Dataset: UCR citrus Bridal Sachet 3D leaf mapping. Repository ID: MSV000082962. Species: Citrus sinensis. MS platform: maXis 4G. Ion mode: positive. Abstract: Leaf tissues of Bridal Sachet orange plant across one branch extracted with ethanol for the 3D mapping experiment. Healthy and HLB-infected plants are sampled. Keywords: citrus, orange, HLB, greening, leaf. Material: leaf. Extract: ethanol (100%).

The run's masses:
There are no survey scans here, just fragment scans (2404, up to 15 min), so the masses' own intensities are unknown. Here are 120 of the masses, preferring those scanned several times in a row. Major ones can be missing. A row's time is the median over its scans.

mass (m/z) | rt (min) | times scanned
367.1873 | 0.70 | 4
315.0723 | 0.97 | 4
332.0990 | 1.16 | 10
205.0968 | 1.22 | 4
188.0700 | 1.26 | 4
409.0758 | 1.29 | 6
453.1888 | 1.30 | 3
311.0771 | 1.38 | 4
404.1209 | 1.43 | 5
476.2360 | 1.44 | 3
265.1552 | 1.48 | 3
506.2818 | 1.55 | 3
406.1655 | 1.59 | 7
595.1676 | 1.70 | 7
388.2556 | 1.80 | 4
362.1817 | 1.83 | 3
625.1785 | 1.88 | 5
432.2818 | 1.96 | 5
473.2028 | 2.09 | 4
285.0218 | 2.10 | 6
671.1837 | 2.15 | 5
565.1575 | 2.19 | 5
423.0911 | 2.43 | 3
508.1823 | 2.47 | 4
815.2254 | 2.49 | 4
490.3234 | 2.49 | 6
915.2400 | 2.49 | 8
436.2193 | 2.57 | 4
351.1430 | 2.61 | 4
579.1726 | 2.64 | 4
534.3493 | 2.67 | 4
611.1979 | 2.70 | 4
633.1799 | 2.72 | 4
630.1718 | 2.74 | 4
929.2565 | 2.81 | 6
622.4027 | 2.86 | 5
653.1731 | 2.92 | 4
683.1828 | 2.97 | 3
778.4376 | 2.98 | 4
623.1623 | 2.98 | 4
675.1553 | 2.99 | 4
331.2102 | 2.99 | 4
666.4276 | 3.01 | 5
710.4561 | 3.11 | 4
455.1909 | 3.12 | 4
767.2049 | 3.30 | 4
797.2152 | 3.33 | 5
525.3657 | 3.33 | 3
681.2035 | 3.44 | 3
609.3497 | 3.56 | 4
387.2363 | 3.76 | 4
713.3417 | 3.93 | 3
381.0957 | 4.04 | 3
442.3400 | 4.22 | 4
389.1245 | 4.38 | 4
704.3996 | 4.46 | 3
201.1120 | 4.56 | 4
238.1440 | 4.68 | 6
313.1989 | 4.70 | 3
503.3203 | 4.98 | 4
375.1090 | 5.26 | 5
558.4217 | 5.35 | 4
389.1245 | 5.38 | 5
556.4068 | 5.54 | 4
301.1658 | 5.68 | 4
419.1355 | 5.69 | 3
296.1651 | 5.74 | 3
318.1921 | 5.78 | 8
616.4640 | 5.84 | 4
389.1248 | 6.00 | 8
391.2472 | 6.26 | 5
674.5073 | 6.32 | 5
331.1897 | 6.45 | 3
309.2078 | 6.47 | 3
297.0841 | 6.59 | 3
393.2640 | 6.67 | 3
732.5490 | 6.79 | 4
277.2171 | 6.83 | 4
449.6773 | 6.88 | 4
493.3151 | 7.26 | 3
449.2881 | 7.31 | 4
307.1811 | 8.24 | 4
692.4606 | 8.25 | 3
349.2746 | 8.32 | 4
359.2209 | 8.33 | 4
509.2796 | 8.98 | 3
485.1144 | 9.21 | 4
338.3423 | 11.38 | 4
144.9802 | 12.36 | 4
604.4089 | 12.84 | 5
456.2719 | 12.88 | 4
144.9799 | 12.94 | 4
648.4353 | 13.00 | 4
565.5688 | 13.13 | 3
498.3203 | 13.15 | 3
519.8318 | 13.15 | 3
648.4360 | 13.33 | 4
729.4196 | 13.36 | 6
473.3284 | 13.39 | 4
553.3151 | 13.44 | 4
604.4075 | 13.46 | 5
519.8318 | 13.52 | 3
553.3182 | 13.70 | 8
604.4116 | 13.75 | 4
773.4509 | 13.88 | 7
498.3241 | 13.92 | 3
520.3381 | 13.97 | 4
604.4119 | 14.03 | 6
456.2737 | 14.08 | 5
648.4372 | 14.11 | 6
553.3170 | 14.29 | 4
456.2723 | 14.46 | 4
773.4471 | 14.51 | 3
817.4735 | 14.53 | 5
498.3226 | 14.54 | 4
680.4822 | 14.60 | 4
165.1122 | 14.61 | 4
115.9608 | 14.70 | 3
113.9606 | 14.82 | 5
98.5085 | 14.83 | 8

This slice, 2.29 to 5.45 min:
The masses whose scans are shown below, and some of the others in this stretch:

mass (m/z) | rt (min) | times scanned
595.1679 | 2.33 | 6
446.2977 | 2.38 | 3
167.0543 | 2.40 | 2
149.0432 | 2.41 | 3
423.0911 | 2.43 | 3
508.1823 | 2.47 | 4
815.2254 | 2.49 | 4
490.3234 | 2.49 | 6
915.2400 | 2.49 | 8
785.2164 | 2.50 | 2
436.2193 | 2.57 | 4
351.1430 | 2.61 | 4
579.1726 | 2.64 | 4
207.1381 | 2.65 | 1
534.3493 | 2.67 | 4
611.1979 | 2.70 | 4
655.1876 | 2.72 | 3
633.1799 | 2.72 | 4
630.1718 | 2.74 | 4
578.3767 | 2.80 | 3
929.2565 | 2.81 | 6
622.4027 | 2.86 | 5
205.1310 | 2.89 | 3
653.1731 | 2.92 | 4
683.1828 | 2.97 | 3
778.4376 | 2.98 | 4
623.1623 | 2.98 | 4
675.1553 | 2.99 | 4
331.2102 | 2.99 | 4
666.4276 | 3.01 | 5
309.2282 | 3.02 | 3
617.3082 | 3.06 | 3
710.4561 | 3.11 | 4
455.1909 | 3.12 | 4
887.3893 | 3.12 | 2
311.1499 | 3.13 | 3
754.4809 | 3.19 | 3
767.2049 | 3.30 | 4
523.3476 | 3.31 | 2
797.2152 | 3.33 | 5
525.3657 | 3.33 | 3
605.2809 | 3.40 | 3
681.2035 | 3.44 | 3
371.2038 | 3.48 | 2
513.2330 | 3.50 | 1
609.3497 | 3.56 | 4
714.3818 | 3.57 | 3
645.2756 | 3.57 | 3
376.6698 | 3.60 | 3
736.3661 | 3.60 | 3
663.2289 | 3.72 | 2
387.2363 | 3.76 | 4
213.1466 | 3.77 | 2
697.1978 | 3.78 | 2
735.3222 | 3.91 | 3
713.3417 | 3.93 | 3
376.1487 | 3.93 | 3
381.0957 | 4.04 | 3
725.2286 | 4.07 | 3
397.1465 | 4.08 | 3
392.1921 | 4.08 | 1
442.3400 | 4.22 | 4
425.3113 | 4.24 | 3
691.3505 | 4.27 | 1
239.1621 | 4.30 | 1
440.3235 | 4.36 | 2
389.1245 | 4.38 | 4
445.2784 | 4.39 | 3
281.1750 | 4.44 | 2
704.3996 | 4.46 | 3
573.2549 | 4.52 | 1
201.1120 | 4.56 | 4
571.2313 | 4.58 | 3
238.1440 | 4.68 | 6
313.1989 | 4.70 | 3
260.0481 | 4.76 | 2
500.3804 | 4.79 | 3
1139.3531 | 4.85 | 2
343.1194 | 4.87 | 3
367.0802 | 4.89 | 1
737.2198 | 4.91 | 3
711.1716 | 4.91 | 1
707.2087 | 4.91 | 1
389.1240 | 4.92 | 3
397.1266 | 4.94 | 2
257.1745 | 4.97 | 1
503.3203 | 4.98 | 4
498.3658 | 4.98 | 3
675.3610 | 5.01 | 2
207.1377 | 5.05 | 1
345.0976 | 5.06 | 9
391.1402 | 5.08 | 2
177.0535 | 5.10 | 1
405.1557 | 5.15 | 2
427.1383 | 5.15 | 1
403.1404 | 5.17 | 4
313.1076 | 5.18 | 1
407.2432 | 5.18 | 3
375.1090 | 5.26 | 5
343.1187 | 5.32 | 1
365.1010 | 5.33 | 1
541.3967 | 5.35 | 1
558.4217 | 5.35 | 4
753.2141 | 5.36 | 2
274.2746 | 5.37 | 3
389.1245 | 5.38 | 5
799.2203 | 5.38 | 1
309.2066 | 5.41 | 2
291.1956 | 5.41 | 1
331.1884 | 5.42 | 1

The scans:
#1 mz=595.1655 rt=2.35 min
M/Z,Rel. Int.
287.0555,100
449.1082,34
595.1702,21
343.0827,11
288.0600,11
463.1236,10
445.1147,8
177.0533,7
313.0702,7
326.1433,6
Formula C27H30O15, ion [M+H]+. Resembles kaempferol-3-O-rutinoside (CC1OC(OCC2OC(Oc3c(-c4ccc(O)cc4)oc4cc(O)cc(O)c4c3=O)C(O)C(O)C2O)C(O)C(O)C1O) but not peak for peak; possibly an isomer. Alternative with the same formula: Luteolin 7-rutinoside (CC1OC(OCC2OC(Oc3cc(O)c4c(=O)cc(-c5ccc(O)c(O)c5)oc4c3)C(O)C(O)C2O)C(O)C(O)C1O).
Annotated peaks: 287.0555 C15H11O6+ | 449.1082 C21H21O11+ | 463.1236 C22H23O11+ | 595.1702 C27H31O15+ precursor

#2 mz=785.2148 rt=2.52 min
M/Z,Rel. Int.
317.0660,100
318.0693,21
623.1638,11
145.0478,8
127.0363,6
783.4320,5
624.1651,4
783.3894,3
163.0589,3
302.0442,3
C34H41O21+; most likely C34H40O21 as [M+H]+. No structure assigned. Confidence 0.95.
Annotated peaks: 145.0478 C6H9O4+ | 317.0660 C16H13O7+

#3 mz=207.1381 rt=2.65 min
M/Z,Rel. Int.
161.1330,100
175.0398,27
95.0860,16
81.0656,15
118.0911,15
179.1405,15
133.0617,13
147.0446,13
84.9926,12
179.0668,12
Precursor loses CH2O2 to 161.1330. By mass alone: 95.0860 C7H11+. Tentative formulas, best first: C13H19O2+, score 0.18.

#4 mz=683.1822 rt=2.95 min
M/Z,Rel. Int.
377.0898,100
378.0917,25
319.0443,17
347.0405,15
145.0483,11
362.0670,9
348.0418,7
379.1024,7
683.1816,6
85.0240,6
C30H35O18+; most likely C30H34O18 as [M+H]+. No structure assigned. Confidence 0.91.
Annotated peaks: 145.0483 C6H9O4+ | 319.0443 C15H11O8+ | 347.0405 C16H11O9+ | 377.0898 C11H21O14+ | 379.1024 C18H19O9+ | 683.1816 C30H35O18+ precursor

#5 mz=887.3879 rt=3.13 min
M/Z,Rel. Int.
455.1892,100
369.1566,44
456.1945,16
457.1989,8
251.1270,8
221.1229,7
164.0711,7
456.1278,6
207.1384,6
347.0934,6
C40H64NaO20+; most likely C20H32O10 as [2M+Na]+. No structure assigned. Another ion of the same compound would help confirm this. Confidence 0.91.
Annotated peaks: 207.1384 C13H19O2+ | 251.1270 C14H19O4+

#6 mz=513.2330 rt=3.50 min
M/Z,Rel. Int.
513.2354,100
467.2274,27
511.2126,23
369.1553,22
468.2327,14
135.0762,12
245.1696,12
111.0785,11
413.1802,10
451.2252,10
Precursor loses CH2O2 to 467.2274.

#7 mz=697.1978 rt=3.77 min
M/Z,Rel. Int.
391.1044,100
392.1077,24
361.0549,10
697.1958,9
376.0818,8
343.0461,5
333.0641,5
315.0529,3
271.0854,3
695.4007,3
C31H37O18+; most likely C31H36O18 as [M+H]+. No structure assigned. Confidence 0.94.
Possible structures for C31H36O18 [M+H]+ (probability): COc1cc(-c2oc3c(OC)c(O)c(OC)c(OC)c3c(=O)c2OC2OC(COC(=O)CC(C)(O)CC(=O)O)C(O)C(O)C2O)ccc1O 26% | not listed 74%
Annotated peaks: 333.0641 C9H17O13+ | 361.0549 C17H13O9+ | 697.1958 C31H37O18+ precursor

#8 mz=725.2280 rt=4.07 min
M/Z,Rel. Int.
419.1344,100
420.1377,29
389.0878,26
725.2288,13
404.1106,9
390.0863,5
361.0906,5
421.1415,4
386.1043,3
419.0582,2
C33H41O18+; most likely C33H40O18 as [M+H]+. No structure assigned. Confidence 0.97.
Possible structures for C33H40O18 [M+H]+ (probability): Natsudaidain 3-(4-O-3-hydroxy-3-methylglutaroylglucoside), COc1ccc(-c2oc3c(OC)c(OC)c(OC)c(OC)c3c(=O)c2OC2OC(CO)C(OC(=O)CC(C)(O)CC(=O)O)C(O)C2O)cc1OC 43% | COc1ccc(-c2oc3c(OC)c(OC)c(OC)c(OC)c3c(=O)c2OC2OC(COC(=O)CC(C)(O)CC(=O)O)C(O)C(O)C2O)cc1OC 36% | not listed 21%
Annotated peaks: 361.0906 C18H17O8+ | 725.2288 C33H41O18+ precursor

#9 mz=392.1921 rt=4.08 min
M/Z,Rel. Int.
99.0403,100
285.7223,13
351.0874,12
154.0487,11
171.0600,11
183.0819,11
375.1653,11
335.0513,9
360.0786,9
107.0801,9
Precursor loses NH3 to 375.1653. By mass alone: 107.0801 C3H11N2O2+.

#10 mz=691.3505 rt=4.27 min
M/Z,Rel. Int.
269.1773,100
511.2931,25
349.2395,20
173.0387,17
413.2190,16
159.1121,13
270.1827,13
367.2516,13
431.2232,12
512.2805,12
Ion C39H44FN8O3+; neutral C39H43FN8O3, RDBE 22; structure open.
Annotated peaks: 159.1121 C7H15N2O2+

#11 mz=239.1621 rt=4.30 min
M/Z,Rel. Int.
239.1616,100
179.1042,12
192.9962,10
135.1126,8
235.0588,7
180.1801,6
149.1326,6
C12H24NaO3+; most likely C12H24O3 as [M+Na]+. No structure assigned. Another ion of the same compound would help confirm this. Confidence 0.92.
Annotated peaks: 149.1326 C11H17+ | 179.1042 C9H16NaO2+ (C3H8O lost) | 239.1616 C12H24NaO3+ precursor

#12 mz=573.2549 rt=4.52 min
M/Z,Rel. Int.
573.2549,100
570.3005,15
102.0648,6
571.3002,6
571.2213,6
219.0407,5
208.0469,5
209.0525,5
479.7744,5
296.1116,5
By mass alone: 102.0648 C3H8N3O+.

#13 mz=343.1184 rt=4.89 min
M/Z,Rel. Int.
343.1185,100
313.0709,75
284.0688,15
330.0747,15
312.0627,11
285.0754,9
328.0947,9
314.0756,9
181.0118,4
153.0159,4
Tentative: 6-Demethoxytangeretin (C19H18O6, [M+H]+), COc1ccc(-c2cc(=O)c3c(OC)cc(OC)c(OC)c3o2)cc1, or a close isomer.
Annotated peaks: 181.0118 C8H5O5+ | 285.0754 C16H13O5+ (C3H6O lost) | 313.0709 C17H13O6+ (C2H6 lost) | 343.1185 C19H19O6+ precursor

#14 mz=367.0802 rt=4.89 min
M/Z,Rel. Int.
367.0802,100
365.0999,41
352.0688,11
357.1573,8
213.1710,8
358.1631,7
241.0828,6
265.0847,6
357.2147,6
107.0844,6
Tentative composition C18H16NaO7+. A better scan would help confirm this.

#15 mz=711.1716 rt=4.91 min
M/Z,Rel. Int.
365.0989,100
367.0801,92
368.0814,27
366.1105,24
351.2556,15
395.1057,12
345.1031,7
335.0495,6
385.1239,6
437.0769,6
Tentative composition C36H32NaO14+. Confidence 0.83.

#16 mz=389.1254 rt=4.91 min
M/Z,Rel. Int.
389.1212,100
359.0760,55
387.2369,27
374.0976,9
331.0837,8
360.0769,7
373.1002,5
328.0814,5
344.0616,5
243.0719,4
C20H21O8+; most likely C20H20O8 as [M+H]+. No structure assigned. A better scan would help confirm this. Confidence 0.80.
Annotated peaks: 359.0760 C18H15O8+ (C2H6 lost) | 389.1212 C20H21O8+ precursor

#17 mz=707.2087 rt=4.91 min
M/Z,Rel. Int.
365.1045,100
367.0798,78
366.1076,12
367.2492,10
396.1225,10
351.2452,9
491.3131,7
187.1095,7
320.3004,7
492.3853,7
Elutes with scan 13, and together they fit one molecule, C19H18O6, as [M+H]+ there and [2M+Na]+ here. The ion is then C38H36NaO12+.

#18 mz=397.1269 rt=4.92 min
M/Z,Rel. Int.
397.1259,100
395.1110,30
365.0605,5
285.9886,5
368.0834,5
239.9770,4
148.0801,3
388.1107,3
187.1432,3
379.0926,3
Tentative composition C20H22NaO7+. A better scan would help confirm this.

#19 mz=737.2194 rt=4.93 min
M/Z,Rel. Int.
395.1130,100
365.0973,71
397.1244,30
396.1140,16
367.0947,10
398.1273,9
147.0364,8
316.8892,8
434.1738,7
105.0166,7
Tentative composition C32H42NaO18+. A better scan would help confirm this. Confidence 0.81.
Annotated peaks: 105.0166 C3H5O4+

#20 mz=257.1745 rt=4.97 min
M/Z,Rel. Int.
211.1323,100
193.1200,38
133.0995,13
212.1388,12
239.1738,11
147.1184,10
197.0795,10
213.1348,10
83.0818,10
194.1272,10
Tentative composition C14H25O4+. Confidence 0.70.
Annotated peaks: 133.0995 C10H13+ | 193.1200 C12H17O2+ | 211.1323 C12H19O3+ (C2H6O lost)

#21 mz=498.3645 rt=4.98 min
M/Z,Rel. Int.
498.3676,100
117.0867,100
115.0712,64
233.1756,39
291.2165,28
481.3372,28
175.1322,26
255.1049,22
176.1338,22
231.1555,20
Precursor loses NH3 to 481.3372.

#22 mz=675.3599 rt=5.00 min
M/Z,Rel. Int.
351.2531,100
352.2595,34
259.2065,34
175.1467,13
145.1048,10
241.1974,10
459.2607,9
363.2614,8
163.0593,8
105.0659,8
Tentative composition C33H55O14+. A better scan would help confirm this. Confidence 0.75.
Annotated peaks: 163.0593 C6H11O5+ | 175.1467 C13H19+ | 259.2065 C18H27O+ | 351.2531 C21H35O4+ | 459.2607 C23H39O9+

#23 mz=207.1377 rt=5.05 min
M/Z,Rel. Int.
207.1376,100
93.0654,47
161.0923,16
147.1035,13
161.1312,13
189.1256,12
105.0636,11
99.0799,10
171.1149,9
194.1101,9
Tentative composition C13H19O2+.

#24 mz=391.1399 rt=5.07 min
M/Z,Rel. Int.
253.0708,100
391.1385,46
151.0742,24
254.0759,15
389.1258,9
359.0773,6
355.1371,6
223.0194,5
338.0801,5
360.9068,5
C20H23O8+; most likely C20H22O8 as [M+H]+. No structure assigned. Confidence 0.80.
Annotated peaks: 151.0742 C9H11O2+ | 253.0708 C12H13O6+ | 391.1385 C20H23O8+ precursor

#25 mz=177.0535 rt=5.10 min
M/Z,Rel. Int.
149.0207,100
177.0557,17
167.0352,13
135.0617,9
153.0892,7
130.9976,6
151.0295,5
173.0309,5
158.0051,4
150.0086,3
Ion formula C10H9O3+; adduct and structure open. A better scan would help confirm this. Much of the strong signal is not assigned to this ion.

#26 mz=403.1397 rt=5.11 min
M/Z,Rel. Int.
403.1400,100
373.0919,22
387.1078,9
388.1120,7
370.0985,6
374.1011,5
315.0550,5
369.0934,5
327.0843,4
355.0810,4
C21H23O8+; most likely C21H22O8 as [M+H]+. No structure assigned. Confidence 0.93. Class: Flavonoids.
Possible structures for C21H22O8 [M+H]+ (probability): Hexamethylquercetagetin, COc1ccc(-c2oc3cc(OC)c(OC)c(OC)c3c(=O)c2OC)cc1OC 7% | Nobiletin, COc1ccc(-c2cc(=O)c3c(OC)c(OC)c(OC)c(OC)c3o2)cc1OC 6% | not listed 87%
Annotated peaks: 327.0843 C18H15O6+ (C3H8O2 lost) | 355.0810 C19H15O7+ | 369.0934 C20H17O7+ | 373.0919 C19H17O8+ (C2H6 lost) | 387.1078 C20H19O8+ (CH4 lost) | 403.1400 C21H23O8+ precursor

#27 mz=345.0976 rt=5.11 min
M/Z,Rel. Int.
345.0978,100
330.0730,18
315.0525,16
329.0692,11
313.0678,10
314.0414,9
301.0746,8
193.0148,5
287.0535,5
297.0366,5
C18H17O7+; most likely C18H16O7 as [M+H]+. No structure assigned.

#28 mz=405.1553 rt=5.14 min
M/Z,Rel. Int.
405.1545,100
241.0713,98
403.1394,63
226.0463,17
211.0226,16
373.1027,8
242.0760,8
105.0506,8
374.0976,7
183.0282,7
C21H25O8+; most likely C21H24O8 as [M+H]+. No structure assigned. Confidence 0.90.
Possible structures for C21H24O8 [M+H]+ (probability): Citromitin, COc1ccc(C2CC(=O)c3c(OC)c(OC)c(OC)c(OC)c3O2)cc1OC 44% | COc1c(C)cc(C2CC(=O)c3c(OC)c(OC)c(OC)c(OC)c3O2)cc1O 8% | not listed 48%
Annotated peaks: 183.0282 C8H7O5+ | 211.0226 C9H7O6+ | 241.0713 C11H13O6+ | 405.1545 C21H25O8+ precursor

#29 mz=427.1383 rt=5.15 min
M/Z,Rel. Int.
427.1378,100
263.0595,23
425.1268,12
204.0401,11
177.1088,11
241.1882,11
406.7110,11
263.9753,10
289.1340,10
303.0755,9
Comes out with scan 28, and the two masses fit one molecule, C21H24O8, as [M+H]+ there and [M+Na]+ here. So this ion is probably C21H24NaO8+.

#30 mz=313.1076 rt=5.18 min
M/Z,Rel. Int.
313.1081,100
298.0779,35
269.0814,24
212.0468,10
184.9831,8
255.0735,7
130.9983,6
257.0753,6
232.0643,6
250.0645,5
C18H17O5+; most likely C18H16O5 as [M+H]+. No structure assigned.

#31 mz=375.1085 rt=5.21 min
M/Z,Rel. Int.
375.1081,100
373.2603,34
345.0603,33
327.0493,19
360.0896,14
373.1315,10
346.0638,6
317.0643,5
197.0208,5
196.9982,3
Ion formula C19H19O8+; adduct and structure open.

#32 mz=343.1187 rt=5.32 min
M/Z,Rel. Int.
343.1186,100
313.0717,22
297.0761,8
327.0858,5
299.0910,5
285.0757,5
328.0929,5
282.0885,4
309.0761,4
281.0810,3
C19H18O6, seen as [M+H]+. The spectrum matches Scutellarein tetramethyl ether, COc1ccc(-c2cc(=O)c3c(OC)c(OC)c(OC)cc3o2)cc1 (MSI level 2). The spectrum does not separate it from 7,3',4',5'-tetramethoxyflavone (COc1ccc2c(=O)cc(-c3cc(OC)c(OC)c(OC)c3)oc2c1).
Annotated peaks: 281.0810 C17H13O4+ (C2H6O2 lost) | 285.0757 C16H13O5+ (C3H6O lost) | 297.0761 C17H13O5+ (C2H6O lost) | 299.0910 C17H15O5+ (C2H4O lost) | 309.0761 C18H13O5+ | 313.0717 C17H13O6+ (C2H6 lost) | 327.0858 C18H15O6+ (CH4 lost) | 343.1186 C19H19O6+ precursor

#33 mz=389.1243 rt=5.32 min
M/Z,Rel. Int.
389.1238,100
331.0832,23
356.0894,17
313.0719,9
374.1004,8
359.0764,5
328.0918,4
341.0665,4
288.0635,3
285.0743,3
Tentative: Artemetin (C20H20O8, [M+H]+), c1(OC)cc2oc(-c3ccc(OC)c(OC)c3)c(OC)c(=O)c2c(O)c1OC, or a close isomer.
Annotated peaks: 285.0743 C16H13O5+ | 313.0719 C17H13O6+ (C3H8O2 lost) | 331.0832 C17H15O7+ (C3H6O lost) | 341.0665 C18H13O7+ | 359.0764 C18H15O8+ (C2H6 lost) | 389.1238 C20H21O8+ precursor

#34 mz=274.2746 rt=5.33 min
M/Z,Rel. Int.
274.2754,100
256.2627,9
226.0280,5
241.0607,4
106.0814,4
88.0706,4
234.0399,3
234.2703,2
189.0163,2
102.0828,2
Tentative composition C16H36NO2+.

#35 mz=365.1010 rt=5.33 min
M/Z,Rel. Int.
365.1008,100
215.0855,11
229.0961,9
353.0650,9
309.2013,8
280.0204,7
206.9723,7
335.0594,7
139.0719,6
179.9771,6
Elutes with scan 32, and the two masses fit one molecule, C19H18O6, as [M+H]+ there and [M+Na]+ here. That would make the ion C19H18NaO6+.

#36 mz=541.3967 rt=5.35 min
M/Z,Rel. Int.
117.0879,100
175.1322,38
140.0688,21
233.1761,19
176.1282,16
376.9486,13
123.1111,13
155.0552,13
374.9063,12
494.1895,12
Ion formula C27H57O10+; adduct and structure open. A better scan would help confirm this. Much of the strong signal is not assigned to this ion.

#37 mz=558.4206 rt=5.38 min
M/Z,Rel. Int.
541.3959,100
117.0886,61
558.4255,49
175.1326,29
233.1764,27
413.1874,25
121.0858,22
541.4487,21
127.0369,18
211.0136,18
Tentative composition C27H60NO10+. Another ion of the same compound would help confirm this. Much of the strong signal is not assigned to this ion.

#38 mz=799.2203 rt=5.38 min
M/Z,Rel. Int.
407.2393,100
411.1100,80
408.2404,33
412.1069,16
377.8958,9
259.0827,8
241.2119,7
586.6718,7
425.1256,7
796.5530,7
Comes out with scan 33, and together they fit one molecule, C20H20O8, as [M+H]+ there and [2M+Na]+ here. The ion is then C40H40NaO16+.

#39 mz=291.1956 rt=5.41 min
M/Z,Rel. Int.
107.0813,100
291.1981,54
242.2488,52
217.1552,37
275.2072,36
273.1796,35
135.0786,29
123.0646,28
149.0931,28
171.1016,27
Tentative composition C18H27O3+. Much of the strong signal is not assigned to this ion.

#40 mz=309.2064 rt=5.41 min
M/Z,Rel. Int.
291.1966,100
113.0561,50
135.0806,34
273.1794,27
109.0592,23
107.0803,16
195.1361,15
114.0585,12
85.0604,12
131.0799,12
Ion formula C18H29O4+; adduct and structure open.

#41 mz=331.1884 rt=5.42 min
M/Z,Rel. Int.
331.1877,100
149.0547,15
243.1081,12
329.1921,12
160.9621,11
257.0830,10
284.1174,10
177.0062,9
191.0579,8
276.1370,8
Tentative composition C18H28NaO4+. Another ion of the same compound would help confirm this.

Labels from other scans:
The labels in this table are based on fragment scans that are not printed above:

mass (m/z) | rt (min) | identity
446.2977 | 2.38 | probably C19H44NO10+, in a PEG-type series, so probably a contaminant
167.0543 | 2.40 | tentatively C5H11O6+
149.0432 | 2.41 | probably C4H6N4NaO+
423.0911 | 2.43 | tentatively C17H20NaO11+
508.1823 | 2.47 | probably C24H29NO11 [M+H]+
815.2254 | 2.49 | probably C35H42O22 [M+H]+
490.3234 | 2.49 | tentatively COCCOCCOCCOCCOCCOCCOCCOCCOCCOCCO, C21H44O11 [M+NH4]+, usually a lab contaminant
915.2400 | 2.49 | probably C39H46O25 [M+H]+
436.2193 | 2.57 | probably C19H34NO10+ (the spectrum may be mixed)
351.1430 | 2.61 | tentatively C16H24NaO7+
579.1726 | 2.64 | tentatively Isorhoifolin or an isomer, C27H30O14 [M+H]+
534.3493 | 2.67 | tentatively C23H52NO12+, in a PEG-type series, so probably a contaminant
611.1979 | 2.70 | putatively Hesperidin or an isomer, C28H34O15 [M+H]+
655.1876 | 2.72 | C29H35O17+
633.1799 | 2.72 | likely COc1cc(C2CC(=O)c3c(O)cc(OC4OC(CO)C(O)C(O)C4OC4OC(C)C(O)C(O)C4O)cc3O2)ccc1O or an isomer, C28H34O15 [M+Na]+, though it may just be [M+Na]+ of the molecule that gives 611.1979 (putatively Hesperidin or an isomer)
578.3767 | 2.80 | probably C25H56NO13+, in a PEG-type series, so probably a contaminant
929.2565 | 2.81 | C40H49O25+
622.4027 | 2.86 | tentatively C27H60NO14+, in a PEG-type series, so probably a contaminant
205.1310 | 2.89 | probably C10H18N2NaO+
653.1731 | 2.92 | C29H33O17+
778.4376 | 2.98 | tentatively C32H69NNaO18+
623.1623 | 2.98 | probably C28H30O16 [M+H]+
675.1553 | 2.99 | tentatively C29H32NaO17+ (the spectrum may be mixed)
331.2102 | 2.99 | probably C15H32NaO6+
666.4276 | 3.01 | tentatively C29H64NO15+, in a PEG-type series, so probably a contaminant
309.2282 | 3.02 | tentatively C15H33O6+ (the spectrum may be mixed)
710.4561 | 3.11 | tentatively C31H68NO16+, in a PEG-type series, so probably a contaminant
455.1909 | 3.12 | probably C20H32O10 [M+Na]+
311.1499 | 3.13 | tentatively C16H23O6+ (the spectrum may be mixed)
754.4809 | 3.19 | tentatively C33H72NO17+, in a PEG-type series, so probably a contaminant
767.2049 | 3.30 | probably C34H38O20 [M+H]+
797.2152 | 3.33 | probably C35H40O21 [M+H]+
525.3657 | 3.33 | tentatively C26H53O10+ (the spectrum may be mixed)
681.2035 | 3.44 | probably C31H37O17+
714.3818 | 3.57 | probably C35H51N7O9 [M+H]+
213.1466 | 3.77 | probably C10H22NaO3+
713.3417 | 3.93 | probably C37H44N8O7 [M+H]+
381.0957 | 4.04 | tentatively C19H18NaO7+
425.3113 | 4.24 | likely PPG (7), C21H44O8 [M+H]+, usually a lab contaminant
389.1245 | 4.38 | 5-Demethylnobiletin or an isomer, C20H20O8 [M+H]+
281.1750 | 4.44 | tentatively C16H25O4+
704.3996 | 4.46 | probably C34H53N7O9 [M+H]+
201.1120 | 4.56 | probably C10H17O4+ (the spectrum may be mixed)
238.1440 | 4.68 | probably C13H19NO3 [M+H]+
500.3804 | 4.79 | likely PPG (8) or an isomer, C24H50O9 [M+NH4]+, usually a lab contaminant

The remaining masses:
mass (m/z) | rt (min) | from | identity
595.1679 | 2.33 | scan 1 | tentatively kaempferol-3-O-rutinoside or an isomer, C27H30O15 [M+H]+
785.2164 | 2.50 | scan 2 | probably C34H40O21 [M+H]+
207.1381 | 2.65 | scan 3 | unassigned
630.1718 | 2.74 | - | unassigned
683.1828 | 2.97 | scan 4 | probably C30H34O18 [M+H]+
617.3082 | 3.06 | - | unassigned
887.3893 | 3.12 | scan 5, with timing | probably [2M+Na]+ of the molecule that gives 455.1909 (C20H32O10)
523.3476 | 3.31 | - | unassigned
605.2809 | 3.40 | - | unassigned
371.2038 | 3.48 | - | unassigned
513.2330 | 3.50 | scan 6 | unassigned
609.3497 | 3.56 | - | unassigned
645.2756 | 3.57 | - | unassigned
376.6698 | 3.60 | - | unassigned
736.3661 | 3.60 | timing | probably [M+Na]+ of the molecule that gives 714.3818 (C35H51N7O9)
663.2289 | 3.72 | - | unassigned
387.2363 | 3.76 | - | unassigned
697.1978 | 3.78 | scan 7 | probably C31H36O18 [M+H]+
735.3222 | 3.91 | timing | probably [M+Na]+ of the molecule that gives 713.3417 (C37H44N8O7)
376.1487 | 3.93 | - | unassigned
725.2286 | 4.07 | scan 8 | probably C33H40O18 [M+H]+
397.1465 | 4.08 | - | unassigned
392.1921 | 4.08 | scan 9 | unassigned
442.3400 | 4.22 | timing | probably [M+NH4]+ of the molecule that gives 425.3113 (likely PPG (7)), usually a lab contaminant
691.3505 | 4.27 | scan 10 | C39H44FN8O3+
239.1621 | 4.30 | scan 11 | probably C12H24O3 [M+Na]+
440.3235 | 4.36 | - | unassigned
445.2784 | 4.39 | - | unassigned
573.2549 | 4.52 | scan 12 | unassigned
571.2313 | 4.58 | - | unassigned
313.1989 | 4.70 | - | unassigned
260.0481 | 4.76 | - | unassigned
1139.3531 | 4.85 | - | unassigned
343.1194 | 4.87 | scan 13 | tentatively 6-Demethoxytangeretin or an isomer, C19H18O6 [M+H]+
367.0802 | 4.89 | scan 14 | tentatively C18H16NaO7+
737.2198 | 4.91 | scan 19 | tentatively C32H42NaO18+
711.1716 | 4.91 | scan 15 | tentatively C36H32NaO14+
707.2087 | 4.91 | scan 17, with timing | probably [2M+Na]+ of the molecule that gives 343.1194 (tentatively 6-Demethoxytangeretin or an isomer)
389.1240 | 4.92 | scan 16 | probably C20H20O8 [M+H]+
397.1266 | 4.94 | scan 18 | tentatively C20H22NaO7+
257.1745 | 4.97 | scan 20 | tentatively C14H25O4+
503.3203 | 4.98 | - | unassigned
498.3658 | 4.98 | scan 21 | unassigned
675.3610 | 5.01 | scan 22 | tentatively C33H55O14+
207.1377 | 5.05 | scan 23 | tentatively C13H19O2+
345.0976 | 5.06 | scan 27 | probably C18H16O7 [M+H]+
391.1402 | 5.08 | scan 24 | probably C20H22O8 [M+H]+
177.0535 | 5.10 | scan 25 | probably C10H9O3+ (the spectrum may be mixed)
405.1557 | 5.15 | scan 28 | probably C21H24O8 [M+H]+
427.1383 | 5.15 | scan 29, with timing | probably [M+Na]+ of the molecule that gives 405.1557 (C21H24O8)
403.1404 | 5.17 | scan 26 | probably C21H22O8 [M+H]+
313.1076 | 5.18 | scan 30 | probably C18H16O5 [M+H]+
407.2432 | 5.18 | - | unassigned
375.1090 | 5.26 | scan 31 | probably C19H19O8+
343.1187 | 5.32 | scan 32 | putatively Scutellarein tetramethyl ether or an isomer, C19H18O6 [M+H]+
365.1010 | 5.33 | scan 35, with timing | probably [M+Na]+ of the molecule that gives 343.1187 (putatively Scutellarein tetramethyl ether or an isomer)
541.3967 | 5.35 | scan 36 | probably C27H57O10+ (the spectrum may be mixed)
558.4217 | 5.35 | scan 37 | tentatively C27H60NO10+ (the spectrum may be mixed)
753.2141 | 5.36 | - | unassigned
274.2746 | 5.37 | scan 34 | tentatively C16H36NO2+
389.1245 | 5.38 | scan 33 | tentatively Artemetin or an isomer, C20H20O8 [M+H]+
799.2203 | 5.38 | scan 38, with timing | probably [2M+Na]+ of the molecule that gives 389.1245 (tentatively Artemetin or an isomer)
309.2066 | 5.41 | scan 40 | probably C18H29O4+
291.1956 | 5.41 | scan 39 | tentatively C18H27O3+ (the spectrum may be mixed)
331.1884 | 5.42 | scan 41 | tentatively C18H28NaO4+

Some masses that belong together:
- At 3.12 min, 2 masses probably come from one molecule, C20H32O10: 455.1909 [M+Na]+ and 887.3893 [2M+Na]+.
- At 3.57 min, 2 masses probably come from one molecule, C35H51N7O9: 714.3818 [M+H]+ and 736.3661 [M+Na]+.
- At 3.93 min, 2 masses probably come from one molecule, C37H44N8O7: 713.3417 [M+H]+ and 735.3222 [M+Na]+.
- At 4.24 min, 2 masses probably come from one molecule, likely PPG (7) (C21H44O8), usually a lab contaminant: 425.3113 [M+H]+ and 442.3400 [M+NH4]+.
- At 4.87 min, 2 masses probably come from one molecule, tentatively 6-Demethoxytangeretin or an isomer (C19H18O6): 343.1194 [M+H]+ and 707.2087 [2M+Na]+.
- At 5.15 min, 2 masses probably come from one molecule, C21H24O8: 405.1557 [M+H]+ and 427.1383 [M+Na]+.
- At 5.32 min, 2 masses probably come from one molecule, putatively Scutellarein tetramethyl ether or an isomer (C19H18O6): 343.1187 [M+H]+ and 365.1010 [M+Na]+.
- At 5.38 min, 2 masses probably come from one molecule, tentatively Artemetin or an isomer (C20H20O8): 389.1245 [M+H]+ and 799.2203 [2M+Na]+.